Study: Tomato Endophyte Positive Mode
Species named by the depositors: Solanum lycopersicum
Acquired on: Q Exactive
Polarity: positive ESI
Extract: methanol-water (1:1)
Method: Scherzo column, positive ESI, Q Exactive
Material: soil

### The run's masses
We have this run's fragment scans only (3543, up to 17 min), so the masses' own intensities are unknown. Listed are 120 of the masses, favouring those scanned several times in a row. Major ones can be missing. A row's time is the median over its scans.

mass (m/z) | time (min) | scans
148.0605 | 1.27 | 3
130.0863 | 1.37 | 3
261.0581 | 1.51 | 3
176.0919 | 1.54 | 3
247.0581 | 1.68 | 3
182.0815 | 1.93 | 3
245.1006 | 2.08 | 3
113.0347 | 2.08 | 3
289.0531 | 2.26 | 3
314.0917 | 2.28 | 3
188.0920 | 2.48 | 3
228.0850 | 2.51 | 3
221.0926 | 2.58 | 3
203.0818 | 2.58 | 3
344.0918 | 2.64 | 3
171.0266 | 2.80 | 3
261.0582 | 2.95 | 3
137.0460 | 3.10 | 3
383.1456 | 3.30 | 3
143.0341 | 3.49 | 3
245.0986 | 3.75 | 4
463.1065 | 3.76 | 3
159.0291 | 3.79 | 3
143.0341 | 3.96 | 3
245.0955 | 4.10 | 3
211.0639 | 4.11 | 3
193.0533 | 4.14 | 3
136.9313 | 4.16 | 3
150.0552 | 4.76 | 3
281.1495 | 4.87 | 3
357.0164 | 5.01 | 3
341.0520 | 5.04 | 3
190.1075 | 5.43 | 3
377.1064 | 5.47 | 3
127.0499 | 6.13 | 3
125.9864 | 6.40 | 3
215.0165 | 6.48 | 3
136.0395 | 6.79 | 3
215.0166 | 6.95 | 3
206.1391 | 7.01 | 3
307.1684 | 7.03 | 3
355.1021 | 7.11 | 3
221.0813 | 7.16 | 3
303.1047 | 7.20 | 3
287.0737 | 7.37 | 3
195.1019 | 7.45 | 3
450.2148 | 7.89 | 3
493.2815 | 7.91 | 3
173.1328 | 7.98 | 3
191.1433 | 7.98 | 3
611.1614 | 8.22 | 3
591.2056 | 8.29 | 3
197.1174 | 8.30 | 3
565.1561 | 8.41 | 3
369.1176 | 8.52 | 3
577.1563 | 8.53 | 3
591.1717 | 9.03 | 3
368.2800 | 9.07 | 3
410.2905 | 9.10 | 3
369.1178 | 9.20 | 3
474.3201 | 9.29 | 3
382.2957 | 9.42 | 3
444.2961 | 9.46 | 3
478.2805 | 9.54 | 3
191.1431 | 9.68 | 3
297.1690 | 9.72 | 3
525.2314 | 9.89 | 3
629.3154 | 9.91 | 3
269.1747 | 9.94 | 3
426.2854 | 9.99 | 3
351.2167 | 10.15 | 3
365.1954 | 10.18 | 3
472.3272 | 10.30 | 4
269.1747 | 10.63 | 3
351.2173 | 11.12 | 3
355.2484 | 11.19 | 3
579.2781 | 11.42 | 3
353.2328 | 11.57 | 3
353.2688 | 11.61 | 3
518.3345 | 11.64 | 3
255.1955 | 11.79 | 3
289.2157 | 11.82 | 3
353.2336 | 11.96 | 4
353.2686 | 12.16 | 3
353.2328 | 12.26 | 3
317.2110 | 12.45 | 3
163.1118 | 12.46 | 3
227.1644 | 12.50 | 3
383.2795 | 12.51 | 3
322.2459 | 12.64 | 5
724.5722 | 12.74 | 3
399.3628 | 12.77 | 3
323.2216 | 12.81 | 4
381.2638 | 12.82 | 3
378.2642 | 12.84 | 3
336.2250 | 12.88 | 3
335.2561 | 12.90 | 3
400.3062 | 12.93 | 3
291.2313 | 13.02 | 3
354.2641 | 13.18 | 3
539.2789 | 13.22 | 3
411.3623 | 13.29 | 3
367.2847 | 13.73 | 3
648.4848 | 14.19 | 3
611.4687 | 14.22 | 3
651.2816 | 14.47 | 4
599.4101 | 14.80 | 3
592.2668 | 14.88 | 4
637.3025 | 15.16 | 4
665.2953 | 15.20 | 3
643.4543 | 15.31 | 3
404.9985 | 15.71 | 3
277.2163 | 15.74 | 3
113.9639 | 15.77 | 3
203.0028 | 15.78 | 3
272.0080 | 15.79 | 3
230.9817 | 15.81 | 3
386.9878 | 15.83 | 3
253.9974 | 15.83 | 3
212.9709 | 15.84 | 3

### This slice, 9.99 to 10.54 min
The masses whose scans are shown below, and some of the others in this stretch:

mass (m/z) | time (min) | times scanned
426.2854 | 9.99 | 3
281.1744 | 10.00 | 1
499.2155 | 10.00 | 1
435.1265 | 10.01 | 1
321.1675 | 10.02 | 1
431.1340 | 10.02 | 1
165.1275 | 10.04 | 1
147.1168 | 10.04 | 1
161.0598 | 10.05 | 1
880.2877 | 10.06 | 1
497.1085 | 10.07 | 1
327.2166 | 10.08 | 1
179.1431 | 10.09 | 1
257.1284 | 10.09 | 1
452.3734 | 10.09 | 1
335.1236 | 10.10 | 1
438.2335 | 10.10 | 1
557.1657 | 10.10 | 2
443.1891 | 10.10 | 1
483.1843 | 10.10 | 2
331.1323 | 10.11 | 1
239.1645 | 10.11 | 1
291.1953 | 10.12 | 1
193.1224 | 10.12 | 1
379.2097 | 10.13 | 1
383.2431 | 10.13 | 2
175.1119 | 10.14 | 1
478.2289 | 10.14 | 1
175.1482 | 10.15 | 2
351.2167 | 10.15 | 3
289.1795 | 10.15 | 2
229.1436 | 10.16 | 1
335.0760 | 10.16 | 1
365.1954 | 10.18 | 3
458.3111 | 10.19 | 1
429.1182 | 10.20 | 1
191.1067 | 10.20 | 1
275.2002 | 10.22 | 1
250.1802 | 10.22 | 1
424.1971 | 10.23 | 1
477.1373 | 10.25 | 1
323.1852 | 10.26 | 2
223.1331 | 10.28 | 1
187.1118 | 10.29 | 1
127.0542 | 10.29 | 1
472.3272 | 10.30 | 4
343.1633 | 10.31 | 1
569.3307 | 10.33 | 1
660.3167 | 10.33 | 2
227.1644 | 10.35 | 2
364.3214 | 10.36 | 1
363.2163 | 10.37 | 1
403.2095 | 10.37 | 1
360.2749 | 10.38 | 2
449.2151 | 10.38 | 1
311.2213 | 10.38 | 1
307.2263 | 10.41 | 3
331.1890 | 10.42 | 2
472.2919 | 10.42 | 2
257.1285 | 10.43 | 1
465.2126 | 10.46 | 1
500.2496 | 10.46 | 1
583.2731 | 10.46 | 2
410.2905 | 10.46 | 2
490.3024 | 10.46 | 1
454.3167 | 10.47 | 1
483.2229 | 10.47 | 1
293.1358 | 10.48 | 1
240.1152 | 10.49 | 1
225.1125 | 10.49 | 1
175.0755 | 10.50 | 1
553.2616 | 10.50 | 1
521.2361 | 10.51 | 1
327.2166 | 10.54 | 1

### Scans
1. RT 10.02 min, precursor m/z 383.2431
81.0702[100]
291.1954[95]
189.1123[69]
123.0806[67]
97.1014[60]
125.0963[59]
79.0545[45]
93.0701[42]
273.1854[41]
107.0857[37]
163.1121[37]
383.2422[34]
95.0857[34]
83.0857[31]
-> The ion is C21H35O6+.
Peaks:
383.2422 C21H35O6+ (precursor)
291.1954 C18H27O3+
273.1854 C18H25O2+
189.1123 C9H17O4+
163.1121 C11H15O+
125.0963 C8H13O+
123.0806 C8H11O+
107.0857 C8H11+
97.1014 C7H13+
95.0857 C7H11+
93.0701 C7H9+
83.0857 C6H11+
81.0702 C6H9+
79.0545 C6H7+

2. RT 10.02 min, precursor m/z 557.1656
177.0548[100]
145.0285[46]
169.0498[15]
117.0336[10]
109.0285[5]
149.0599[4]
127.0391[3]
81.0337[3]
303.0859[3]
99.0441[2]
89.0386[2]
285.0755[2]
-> The ion is C28H29O12+.
Peaks:
177.0548 C10H9O3+
169.0498 C8H9O4+
145.0285 C9H5O2+
117.0336 C8H5O+
109.0285 C6H5O2+

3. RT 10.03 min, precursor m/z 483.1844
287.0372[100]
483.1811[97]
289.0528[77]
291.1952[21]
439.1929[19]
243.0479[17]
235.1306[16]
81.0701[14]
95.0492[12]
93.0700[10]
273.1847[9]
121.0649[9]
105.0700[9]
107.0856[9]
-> Ranked ion formulas (unconfirmed): C21H32NaO11+, score 0.39; C27H31O6S+, score 0.22. Fragments with one fitting formula: 121.0649 C8H9O+, 107.0856 C8H11+, 105.0700 C8H9+, 95.0492 C6H7O+, 93.0700 C7H9+, 81.0701 C6H9+.

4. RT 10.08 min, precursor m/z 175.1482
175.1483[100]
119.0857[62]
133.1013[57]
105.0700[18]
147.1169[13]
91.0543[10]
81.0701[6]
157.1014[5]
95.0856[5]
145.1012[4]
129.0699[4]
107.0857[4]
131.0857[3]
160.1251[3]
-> The ion is C13H19+.
Peaks:
175.1483 C13H19+ (precursor)
147.1169 C11H15+
145.1012 C11H13+
133.1013 C10H13+
131.0857 C10H11+
119.0857 C9H11+
107.0857 C8H11+
105.0700 C8H9+
95.0856 C7H11+
91.0543 C7H7+
81.0701 C6H9+
Chance of each structure for C13H20O [M+H-H2O]+:
2,5,5-trimethyl-1,3,6,7-tetrahydronaphthalen-2-ol, CC1(O)CC=C2C(=CCCC2(C)C)C1, p=12%
CC1=CC2=CC(O)CC(C)(C)C2CC1 (in silico), p=3%
other, p=85%

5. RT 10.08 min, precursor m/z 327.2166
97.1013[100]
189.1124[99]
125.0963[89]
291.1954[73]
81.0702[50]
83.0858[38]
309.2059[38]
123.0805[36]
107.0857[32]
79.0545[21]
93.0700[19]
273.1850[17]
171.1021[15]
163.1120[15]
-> Likely formula C18H30O5 ([M+H]+, ion C18H31O5+).
Peaks:
309.2059 C18H29O4+
291.1954 C18H27O3+
273.1850 C18H25O2+
189.1124 C9H17O4+
171.1021 C9H15O3+
163.1120 C11H15O+
125.0963 C8H13O+
123.0805 C8H11O+
107.0857 C8H11+
97.1013 C7H13+
93.0700 C7H9+
83.0858 C6H11+
81.0702 C6H9+
79.0545 C6H7+

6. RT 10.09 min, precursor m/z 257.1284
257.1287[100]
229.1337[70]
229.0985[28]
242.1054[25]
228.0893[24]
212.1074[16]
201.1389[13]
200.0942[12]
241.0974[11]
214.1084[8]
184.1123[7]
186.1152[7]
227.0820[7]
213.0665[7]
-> The ion is C15H17N2O2+.
Peaks:
257.1287 C15H17N2O2+ (precursor)
242.1054 C14H14N2O2+•
241.0974 C14H13N2O2+
229.1337 C14H17N2O+
229.0985 C13H13N2O2+
228.0893 C13H12N2O2+•
227.0820 C13H11N2O2+
213.0665 C12H9N2O2+
212.1074 C14H14NO+
201.1389 C13H17N2+
200.0942 C12H12N2O+•
186.1152 C12H14N2+•
184.1123 C13H14N+

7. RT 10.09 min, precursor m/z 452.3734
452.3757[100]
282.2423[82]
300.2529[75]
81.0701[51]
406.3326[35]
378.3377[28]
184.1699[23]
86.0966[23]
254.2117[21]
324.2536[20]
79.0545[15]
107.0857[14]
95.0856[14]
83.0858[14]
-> Ion formula probably C27H50NO4+.
Peaks:
452.3757 C27H50NO4+ (precursor)
406.3326 C25H44NO3+
378.3377 C24H44NO2+
324.2536 C19H34NO3+
300.2529 C17H34NO3+
282.2423 C17H32NO2+
254.2117 C15H28NO2+
184.1699 C11H22NO+
107.0857 C8H11+
95.0856 C7H11+
86.0966 C5H12N+
83.0858 C6H11+
81.0701 C6H9+
79.0545 C6H7+

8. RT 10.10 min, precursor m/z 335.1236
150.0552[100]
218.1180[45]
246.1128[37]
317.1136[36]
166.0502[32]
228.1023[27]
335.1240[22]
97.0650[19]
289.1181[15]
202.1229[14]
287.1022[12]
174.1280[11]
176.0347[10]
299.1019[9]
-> The ion is C16H19N2O6+.
Peaks:
335.1240 C16H19N2O6+ (precursor)
317.1136 C16H17N2O5+
299.1019 C16H15N2O4+
289.1181 C15H17N2O4+
287.1022 C15H15N2O4+
246.1128 C14H16NO3+
228.1023 C14H14NO2+
218.1180 C13H16NO2+
202.1229 C13H16NO+
176.0347 C9H6NO3+
174.1280 C12H16N+
166.0502 C8H8NO3+
150.0552 C8H8NO2+
97.0650 C6H9O+

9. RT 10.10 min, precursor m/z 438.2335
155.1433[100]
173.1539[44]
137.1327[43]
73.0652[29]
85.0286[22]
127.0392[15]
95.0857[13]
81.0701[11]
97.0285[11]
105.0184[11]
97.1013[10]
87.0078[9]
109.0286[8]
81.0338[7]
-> Likely formula C19H32O10 ([M+NH4]+, ion C19H36NO10+).
Peaks:
173.1539 C10H21O2+
155.1433 C10H19O+
137.1327 C10H17+
127.0392 C6H7O3+
109.0286 C6H5O2+
105.0184 C3H5O4+
97.1013 C7H13+
97.0285 C5H5O2+
95.0857 C7H11+
87.0078 C3H3O3+
85.0286 C4H5O2+
81.0701 C6H9+
81.0338 C5H5O+
73.0652 C4H9O+

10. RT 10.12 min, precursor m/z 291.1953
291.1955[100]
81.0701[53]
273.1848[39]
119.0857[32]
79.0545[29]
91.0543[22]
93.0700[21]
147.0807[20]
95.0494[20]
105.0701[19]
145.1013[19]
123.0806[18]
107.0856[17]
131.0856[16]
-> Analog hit: 7-Keto-dehydroepiandrosterone | CC12CCC3C(C(=O)C=C4CC(O)CCC43C)C1CCC2=O | [M+H]+ | delta -12.0000 | -C. That gives C18H26O3 ([M+H]+). The scaffold is a hypothesis.
Peaks:
291.1955 C18H27O3+ (precursor)
273.1848 C18H25O2+
145.1013 C11H13+
131.0856 C10H11+
123.0806 C8H11O+
119.0857 C9H11+
107.0856 C8H11+
105.0701 C8H9+
95.0494 C6H7O+
93.0700 C7H9+
91.0543 C7H7+
81.0701 C6H9+
79.0545 C6H7+

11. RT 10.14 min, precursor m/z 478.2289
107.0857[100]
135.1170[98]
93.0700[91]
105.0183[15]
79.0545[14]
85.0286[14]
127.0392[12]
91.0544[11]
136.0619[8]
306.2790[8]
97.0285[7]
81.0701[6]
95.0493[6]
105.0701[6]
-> Likely formula C21H32O11 ([M+NH4]+, ion C21H36NO11+).
Peaks:
135.1170 C10H15+
127.0392 C6H7O3+
107.0857 C8H11+
105.0701 C8H9+
105.0183 C3H5O4+
97.0285 C5H5O2+
95.0493 C6H7O+
93.0700 C7H9+
91.0544 C7H7+
85.0286 C4H5O2+
81.0701 C6H9+
79.0545 C6H7+

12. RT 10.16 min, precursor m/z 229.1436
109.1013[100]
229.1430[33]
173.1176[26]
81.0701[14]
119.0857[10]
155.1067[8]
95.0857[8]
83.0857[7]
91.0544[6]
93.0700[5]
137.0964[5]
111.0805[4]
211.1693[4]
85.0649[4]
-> Likely formula C12H20O4 ([M+H]+, ion C12H21O4+).
Peaks:
229.1430 C12H21O4+ (precursor)
173.1176 C9H17O3+
155.1067 C9H15O2+
137.0964 C9H13O+
119.0857 C9H11+
111.0805 C7H11O+
109.1013 C8H13+
95.0857 C7H11+
93.0700 C7H9+
91.0544 C7H7+
83.0857 C6H11+
81.0701 C6H9+

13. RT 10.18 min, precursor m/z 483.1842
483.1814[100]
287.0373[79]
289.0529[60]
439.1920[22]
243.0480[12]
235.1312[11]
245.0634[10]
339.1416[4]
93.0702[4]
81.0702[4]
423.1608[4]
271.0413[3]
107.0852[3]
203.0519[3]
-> Appears at about the same time as scan 11, and the two masses fit one molecule, C21H32O11, as [M+NH4]+ there and [M+Na]+ here. That would make the ion C21H32NaO11+.
Peaks:
483.1814 C21H32NaO11+ (precursor)
339.1416 C15H24NaO7+
289.0529 C9H14NaO9+
287.0373 C9H12NaO9+
245.0634 C8H14NaO7+
243.0480 C8H12NaO7+
235.1312 C12H20NaO3+
107.0852 C8H11+
93.0702 C7H9+
81.0702 C6H9+

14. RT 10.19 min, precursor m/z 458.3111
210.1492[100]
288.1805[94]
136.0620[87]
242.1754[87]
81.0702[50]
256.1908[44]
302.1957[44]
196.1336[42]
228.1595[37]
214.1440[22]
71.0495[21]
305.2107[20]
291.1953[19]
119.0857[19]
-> Ion formula probably C24H44NO7+.
Peaks:
302.1957 C15H28NO5+
288.1805 C14H26NO5+
256.1908 C14H26NO3+
242.1754 C13H24NO3+
228.1595 C12H22NO3+
214.1440 C11H20NO3+
210.1492 C12H20NO2+
196.1336 C11H18NO2+
119.0857 C9H11+
81.0702 C6H9+
71.0495 C4H7O+

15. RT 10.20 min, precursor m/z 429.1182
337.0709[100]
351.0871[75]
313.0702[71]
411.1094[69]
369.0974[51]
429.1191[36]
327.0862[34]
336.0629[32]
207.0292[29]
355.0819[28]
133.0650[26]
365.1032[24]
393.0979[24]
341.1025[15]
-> The ion is C22H21O9+.
Peaks:
429.1191 C22H21O9+ (precursor)
411.1094 C22H19O8+
393.0979 C22H17O7+
369.0974 C20H17O7+
365.1032 C21H17O6+
355.0819 C19H15O7+
351.0871 C20H15O6+
341.1025 C19H17O6+
337.0709 C19H13O6+
336.0629 C19H12O6+•
327.0862 C18H15O6+
313.0702 C17H13O6+
207.0292 C10H7O5+
133.0650 C9H9O+

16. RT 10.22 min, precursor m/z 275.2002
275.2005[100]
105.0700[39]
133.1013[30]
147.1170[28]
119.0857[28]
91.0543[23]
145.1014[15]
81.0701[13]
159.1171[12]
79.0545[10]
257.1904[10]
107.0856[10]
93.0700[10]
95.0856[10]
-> The ion is C18H27O2+.
Peaks:
275.2005 C18H27O2+ (precursor)
257.1904 C18H25O+
159.1171 C12H15+
147.1170 C11H15+
145.1014 C11H13+
133.1013 C10H13+
119.0857 C9H11+
107.0856 C8H11+
105.0700 C8H9+
95.0856 C7H11+
93.0700 C7H9+
91.0543 C7H7+
81.0701 C6H9+
79.0545 C6H7+

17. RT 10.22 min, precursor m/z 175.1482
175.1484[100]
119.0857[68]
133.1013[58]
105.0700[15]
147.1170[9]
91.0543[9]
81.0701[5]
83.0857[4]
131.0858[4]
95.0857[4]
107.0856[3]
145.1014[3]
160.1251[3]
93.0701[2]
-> The ion is C13H19+.
Peaks:
175.1484 C13H19+ (precursor)
147.1170 C11H15+
145.1014 C11H13+
133.1013 C10H13+
131.0858 C10H11+
119.0857 C9H11+
107.0856 C8H11+
105.0700 C8H9+
95.0857 C7H11+
91.0543 C7H7+
83.0857 C6H11+
81.0701 C6H9+
Chance of each structure for C13H20O [M+H-H2O]+:
2,5,5-trimethyl-1,3,6,7-tetrahydronaphthalen-2-ol, CC1(O)CC=C2C(=CCCC2(C)C)C1, p=12%
CC1=CC2=CC(O)CC(C)(C)C2CC1 (in silico), p=3%
other, p=85%

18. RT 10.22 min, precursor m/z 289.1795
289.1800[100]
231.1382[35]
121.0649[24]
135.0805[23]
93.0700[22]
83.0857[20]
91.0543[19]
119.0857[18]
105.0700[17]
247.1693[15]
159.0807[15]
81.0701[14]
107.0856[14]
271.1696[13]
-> The ion is C18H25O3+.
Peaks:
289.1800 C18H25O3+ (precursor)
271.1696 C18H23O2+
247.1693 C16H23O2+
231.1382 C15H19O2+
159.0807 C11H11O+
135.0805 C9H11O+
121.0649 C8H9O+
119.0857 C9H11+
107.0856 C8H11+
105.0700 C8H9+
93.0700 C7H9+
91.0543 C7H7+
83.0857 C6H11+
81.0701 C6H9+

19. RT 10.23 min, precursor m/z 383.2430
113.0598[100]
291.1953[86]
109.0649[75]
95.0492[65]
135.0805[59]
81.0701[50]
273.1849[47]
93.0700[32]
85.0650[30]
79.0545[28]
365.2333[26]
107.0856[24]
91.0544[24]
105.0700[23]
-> The ion is C21H35O6+.
Peaks:
365.2333 C21H33O5+
291.1953 C18H27O3+
273.1849 C18H25O2+
135.0805 C9H11O+
113.0598 C6H9O2+
109.0649 C7H9O+
107.0856 C8H11+
105.0700 C8H9+
95.0492 C6H7O+
93.0700 C7H9+
91.0544 C7H7+
85.0650 C5H9O+
81.0701 C6H9+
79.0545 C6H7+

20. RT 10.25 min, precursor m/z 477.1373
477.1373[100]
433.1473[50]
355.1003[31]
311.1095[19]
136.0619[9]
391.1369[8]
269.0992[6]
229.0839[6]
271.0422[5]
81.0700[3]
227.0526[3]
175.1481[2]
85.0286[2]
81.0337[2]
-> Likely formula C21H26O11 ([M+Na]+, ion C21H26NaO11+).
Peaks:
477.1373 C21H26NaO11+ (precursor)
433.1473 C20H26NaO9+
391.1369 C18H24NaO8+
355.1003 C14H20NaO9+
311.1095 C13H20NaO7+
271.0422 C9H12NaO8+
269.0992 C11H18NaO6+
229.0839 C12H14NaO3+
227.0526 C8H12NaO6+
175.1481 C13H19+
81.0700 C6H9+
Chance of each structure for C21H26O11 [M+Na]+:
CC(=CCOC(=O)c1ccccc1)COC1OC(COC(=O)CC(=O)O)C(O)C(O)C1O (in silico), p=15%
other, p=85%

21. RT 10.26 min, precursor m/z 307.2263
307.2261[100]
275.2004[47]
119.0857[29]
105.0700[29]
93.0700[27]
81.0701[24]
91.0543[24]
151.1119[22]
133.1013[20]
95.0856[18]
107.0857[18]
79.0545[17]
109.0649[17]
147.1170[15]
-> The ion is C19H31O3+.
Peaks:
307.2261 C19H31O3+ (precursor)
275.2004 C18H27O2+
151.1119 C10H15O+
147.1170 C11H15+
133.1013 C10H13+
119.0857 C9H11+
109.0649 C7H9O+
107.0857 C8H11+
105.0700 C8H9+
95.0856 C7H11+
93.0700 C7H9+
91.0543 C7H7+
81.0701 C6H9+
79.0545 C6H7+

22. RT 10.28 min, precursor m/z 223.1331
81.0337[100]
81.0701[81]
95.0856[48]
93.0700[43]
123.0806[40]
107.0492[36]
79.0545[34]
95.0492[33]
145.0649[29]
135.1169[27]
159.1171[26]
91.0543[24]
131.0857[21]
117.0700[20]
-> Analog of 2-(7-hydroxy-6-methyloctyl)-2H-furan-5-one (CC(O)C(C)CCCCCC1C=CC(=O)O1); mass difference -4.0313, -H4. Formula C13H18O3, [M+H]+. The formula is firmer than the structure.
Peaks:
159.1171 C12H15+
145.0649 C10H9O+
135.1169 C10H15+
131.0857 C10H11+
123.0806 C8H11O+
117.0700 C9H9+
107.0492 C7H7O+
95.0856 C7H11+
95.0492 C6H7O+
93.0700 C7H9+
91.0543 C7H7+
81.0701 C6H9+
81.0337 C5H5O+
79.0545 C6H7+

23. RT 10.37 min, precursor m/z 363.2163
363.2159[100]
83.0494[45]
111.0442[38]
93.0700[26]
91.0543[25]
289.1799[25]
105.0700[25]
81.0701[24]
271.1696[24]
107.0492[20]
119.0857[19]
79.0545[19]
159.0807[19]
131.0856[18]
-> Ion formula probably C21H31O5+.
Peaks:
363.2159 C21H31O5+ (precursor)
289.1799 C18H25O3+
271.1696 C18H23O2+
159.0807 C11H11O+
131.0856 C10H11+
119.0857 C9H11+
111.0442 C6H7O2+
107.0492 C7H7O+
105.0700 C8H9+
93.0700 C7H9+
91.0543 C7H7+
83.0494 C5H7O+
81.0701 C6H9+
79.0545 C6H7+

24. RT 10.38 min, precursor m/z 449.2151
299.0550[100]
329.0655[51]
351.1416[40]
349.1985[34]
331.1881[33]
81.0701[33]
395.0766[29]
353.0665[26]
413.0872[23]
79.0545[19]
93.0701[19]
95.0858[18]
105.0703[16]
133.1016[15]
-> Fragments with one fitting formula: 133.1016 C10H13+, 105.0703 C8H9+, 95.0858 C7H11+, 93.0701 C7H9+, 81.0701 C6H9+, 79.0545 C6H7+.

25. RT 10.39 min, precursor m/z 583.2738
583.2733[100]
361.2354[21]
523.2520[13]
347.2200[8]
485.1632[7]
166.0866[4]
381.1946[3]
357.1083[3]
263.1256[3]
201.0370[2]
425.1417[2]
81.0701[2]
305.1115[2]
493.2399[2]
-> Ion formula probably C27H44NaO12+. Another ion of the same compound would help confirm this.
Peaks:
583.2733 C27H44NaO12+ (precursor)
523.2520 C25H40NaO10+
493.2399 C24H38NaO9+
485.1632 C20H30NaO12+
425.1417 C18H26NaO10+
361.2354 C20H34NaO4+
347.2200 C19H32NaO4+
263.1256 C13H20NaO4+
201.0370 C6H10NaO6+
81.0701 C6H9+

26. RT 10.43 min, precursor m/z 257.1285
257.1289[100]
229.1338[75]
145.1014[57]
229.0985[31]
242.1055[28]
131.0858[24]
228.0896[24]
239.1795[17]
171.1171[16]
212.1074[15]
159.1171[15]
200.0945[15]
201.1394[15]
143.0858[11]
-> Ion formula probably C15H17N2O2+.
Peaks:
257.1289 C15H17N2O2+ (precursor)
242.1055 C14H14N2O2+•
229.1338 C14H17N2O+
229.0985 C13H13N2O2+
228.0896 C13H12N2O2+•
212.1074 C14H14NO+
201.1394 C13H17N2+
200.0945 C12H12N2O+•
171.1171 C13H15+
159.1171 C12H15+
145.1014 C11H13+
143.0858 C11H11+
131.0858 C10H11+

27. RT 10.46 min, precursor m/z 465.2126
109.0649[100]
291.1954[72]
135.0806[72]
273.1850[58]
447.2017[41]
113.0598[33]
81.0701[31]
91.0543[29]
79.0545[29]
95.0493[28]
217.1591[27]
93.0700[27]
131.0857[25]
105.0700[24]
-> The ion is C24H33O9+.
Peaks:
447.2017 C24H31O8+
291.1954 C18H27O3+
273.1850 C18H25O2+
217.1591 C15H21O+
135.0806 C9H11O+
131.0857 C10H11+
113.0598 C6H9O2+
109.0649 C7H9O+
105.0700 C8H9+
95.0493 C6H7O+
93.0700 C7H9+
91.0543 C7H7+
81.0701 C6H9+
79.0545 C6H7+

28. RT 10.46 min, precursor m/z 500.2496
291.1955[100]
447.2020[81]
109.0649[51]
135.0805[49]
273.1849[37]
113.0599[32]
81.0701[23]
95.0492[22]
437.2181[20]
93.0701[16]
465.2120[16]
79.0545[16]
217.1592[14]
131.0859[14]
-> Likely formula C24H34O10 ([M+NH4]+, ion C24H38NO10+).
Peaks:
465.2120 C24H33O9+
447.2020 C24H31O8+
437.2181 C23H33O8+
291.1955 C18H27O3+
273.1849 C18H25O2+
217.1592 C15H21O+
135.0805 C9H11O+
131.0859 C10H11+
113.0599 C6H9O2+
109.0649 C7H9O+
95.0492 C6H7O+
93.0701 C7H9+
81.0701 C6H9+
79.0545 C6H7+

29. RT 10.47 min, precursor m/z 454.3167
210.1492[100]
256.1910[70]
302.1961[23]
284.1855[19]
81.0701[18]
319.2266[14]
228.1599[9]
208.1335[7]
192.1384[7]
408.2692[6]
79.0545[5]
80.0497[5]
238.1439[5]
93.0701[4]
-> The ion is C25H44NO6+.
Peaks:
319.2266 C20H31O3+
302.1961 C15H28NO5+
284.1855 C15H26NO4+
256.1910 C14H26NO3+
238.1439 C13H20NO3+
228.1599 C12H22NO3+
210.1492 C12H20NO2+
208.1335 C12H18NO2+
192.1384 C12H18NO+
93.0701 C7H9+
81.0701 C6H9+
80.0497 C5H6N+
79.0545 C6H7+

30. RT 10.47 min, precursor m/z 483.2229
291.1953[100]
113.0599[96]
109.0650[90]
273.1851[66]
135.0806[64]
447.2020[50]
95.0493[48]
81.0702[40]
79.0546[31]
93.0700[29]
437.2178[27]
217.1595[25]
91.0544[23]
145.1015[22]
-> Elutes with scan 28, and together they fit one molecule, C24H34O10, as [M+NH4]+ there and [M+H]+ here. So this ion is probably C24H35O10+.
Peaks:
447.2020 C24H31O8+
437.2178 C23H33O8+
291.1953 C18H27O3+
273.1851 C18H25O2+
217.1595 C15H21O+
145.1015 C11H13+
135.0806 C9H11O+
113.0599 C6H9O2+
109.0650 C7H9O+
95.0493 C6H7O+
93.0700 C7H9+
91.0544 C7H7+
81.0702 C6H9+
79.0546 C6H7+

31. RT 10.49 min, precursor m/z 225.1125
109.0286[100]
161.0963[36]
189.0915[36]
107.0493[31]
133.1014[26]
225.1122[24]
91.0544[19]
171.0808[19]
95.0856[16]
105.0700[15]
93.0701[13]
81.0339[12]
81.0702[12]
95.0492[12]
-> The ion is C12H17O4+.
Peaks:
225.1122 C12H17O4+ (precursor)
189.0915 C12H13O2+
171.0808 C12H11O+
161.0963 C11H13O+
133.1014 C10H13+
109.0286 C6H5O2+
107.0493 C7H7O+
105.0700 C8H9+
95.0856 C7H11+
95.0492 C6H7O+
93.0701 C7H9+
91.0544 C7H7+
81.0702 C6H9+
81.0339 C5H5O+

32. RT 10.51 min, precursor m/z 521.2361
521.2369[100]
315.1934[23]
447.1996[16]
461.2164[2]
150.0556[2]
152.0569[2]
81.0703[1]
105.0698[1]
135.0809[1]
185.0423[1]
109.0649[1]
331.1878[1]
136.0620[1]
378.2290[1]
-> Likely formula C25H38O10 ([M+Na]+, ion C25H38NaO10+).
Peaks:
521.2369 C25H38NaO10+ (precursor)
331.1878 C18H28NaO4+
315.1934 C18H28NaO3+
185.0423 C6H10NaO5+
135.0809 C9H11O+
109.0649 C7H9O+
105.0698 C8H9+
81.0703 C6H9+
Chance of each structure for C25H38O10 [M+Na]+:
Asebotoxin VII, CCC(=O)OC1C2CCC3(O)C(C)(O)C4C5OC5C(C)(C)C4(O)C(O)C(OC(C)=O)C13CC2(C)O, p=7%
CCC(=O)OC1C2CCC3(O)C(C)(O)C4C5OC5C(C)(C)C4(O)C(OC(C)=O)C(O)C13CC2(C)O, p=4%
other, p=89%

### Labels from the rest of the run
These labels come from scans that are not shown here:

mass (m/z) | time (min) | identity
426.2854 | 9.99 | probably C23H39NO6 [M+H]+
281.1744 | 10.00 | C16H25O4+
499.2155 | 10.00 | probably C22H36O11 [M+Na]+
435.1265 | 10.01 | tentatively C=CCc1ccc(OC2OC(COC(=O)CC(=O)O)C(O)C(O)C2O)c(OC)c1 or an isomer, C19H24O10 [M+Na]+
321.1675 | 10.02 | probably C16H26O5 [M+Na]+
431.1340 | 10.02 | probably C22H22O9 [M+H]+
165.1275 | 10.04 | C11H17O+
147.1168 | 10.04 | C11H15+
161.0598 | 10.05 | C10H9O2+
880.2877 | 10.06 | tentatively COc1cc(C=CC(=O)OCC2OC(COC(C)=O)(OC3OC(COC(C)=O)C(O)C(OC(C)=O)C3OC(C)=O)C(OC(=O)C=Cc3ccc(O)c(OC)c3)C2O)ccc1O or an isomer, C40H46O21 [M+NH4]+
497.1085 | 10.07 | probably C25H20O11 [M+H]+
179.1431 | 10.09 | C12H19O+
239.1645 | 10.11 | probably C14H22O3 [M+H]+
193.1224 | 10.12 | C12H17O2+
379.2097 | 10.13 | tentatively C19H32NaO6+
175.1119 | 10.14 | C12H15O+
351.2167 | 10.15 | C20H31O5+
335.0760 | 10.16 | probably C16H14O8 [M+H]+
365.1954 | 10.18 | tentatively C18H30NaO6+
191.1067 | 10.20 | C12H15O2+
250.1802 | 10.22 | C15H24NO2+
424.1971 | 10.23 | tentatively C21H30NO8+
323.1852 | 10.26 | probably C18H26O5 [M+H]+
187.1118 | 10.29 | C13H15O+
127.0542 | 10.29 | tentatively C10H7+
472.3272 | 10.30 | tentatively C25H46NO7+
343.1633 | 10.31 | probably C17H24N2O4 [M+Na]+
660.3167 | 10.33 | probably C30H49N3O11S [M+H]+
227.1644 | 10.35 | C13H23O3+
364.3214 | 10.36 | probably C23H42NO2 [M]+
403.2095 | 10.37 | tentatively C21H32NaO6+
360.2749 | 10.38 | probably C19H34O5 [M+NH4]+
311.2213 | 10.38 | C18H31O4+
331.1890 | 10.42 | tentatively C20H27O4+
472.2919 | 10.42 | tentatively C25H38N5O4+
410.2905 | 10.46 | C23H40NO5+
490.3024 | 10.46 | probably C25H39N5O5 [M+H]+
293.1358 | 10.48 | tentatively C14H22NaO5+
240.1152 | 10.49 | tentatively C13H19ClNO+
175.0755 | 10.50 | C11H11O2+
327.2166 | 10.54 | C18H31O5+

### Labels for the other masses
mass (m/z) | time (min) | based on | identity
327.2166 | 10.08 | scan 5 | probably C18H30O5 [M+H]+
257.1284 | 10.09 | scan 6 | C15H17N2O2+
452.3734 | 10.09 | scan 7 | tentatively C27H50NO4+
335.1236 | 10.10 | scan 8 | C16H19N2O6+
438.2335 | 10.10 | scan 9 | probably C19H32O10 [M+NH4]+
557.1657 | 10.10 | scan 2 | C28H29O12+
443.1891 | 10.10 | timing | probably [M+Na]+ of the molecule that gives 438.2335 (C19H32O10)
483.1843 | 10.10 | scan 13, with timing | probably [M+Na]+ of the molecule that gives 478.2289 (C21H32O11)
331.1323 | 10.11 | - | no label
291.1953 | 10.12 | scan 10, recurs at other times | probably C18H26O3 [M+H]+ (perhaps background, or a peak's tail)
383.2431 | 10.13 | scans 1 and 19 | C21H35O6+
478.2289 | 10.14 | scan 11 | probably C21H32O11 [M+NH4]+
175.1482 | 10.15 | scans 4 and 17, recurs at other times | C13H19+ (perhaps background, or a peak's tail)
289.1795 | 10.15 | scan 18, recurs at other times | C18H25O3+ (perhaps background, or a peak's tail)
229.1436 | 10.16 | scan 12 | probably C12H20O4 [M+H]+
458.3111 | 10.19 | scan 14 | tentatively C24H44NO7+
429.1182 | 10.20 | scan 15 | C22H21O9+
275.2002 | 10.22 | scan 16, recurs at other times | C18H27O2+ (perhaps background, or a peak's tail)
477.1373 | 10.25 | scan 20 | probably C21H26O11 [M+Na]+
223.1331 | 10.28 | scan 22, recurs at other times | probably C13H18O3 [M+H]+ (perhaps background, or a peak's tail)
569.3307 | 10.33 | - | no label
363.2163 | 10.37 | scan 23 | tentatively C21H31O5+
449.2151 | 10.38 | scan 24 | no label
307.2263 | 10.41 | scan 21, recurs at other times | C19H31O3+ (perhaps background, or a peak's tail)
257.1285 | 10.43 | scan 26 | tentatively C15H17N2O2+
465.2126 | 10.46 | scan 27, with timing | probably [M+H-H2O]+ of the molecule that gives 500.2496 (C24H34O10)
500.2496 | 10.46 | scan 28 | probably C24H34O10 [M+NH4]+
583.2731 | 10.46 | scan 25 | tentatively C27H44NaO12+
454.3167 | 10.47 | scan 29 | C25H44NO6+
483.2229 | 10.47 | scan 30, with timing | probably [M+H]+ of the molecule that gives 500.2496 (C24H34O10)
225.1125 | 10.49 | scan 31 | C12H17O4+
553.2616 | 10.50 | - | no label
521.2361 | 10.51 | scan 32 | probably C25H38O10 [M+Na]+

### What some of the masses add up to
- At 10.10 min, 2 masses probably come from one molecule, C19H32O10: 438.2335 [M+NH4]+ and 443.1891 [M+Na]+.
- At 10.14 min, 2 masses probably come from one molecule, C21H32O11: 478.2289 [M+NH4]+ and 483.1843 [M+Na]+.
- At 10.46 min, 3 masses probably come from one molecule, C24H34O10: 500.2496 [M+NH4]+, 483.2229 [M+H]+ and 465.2126 [M+H-H2O]+.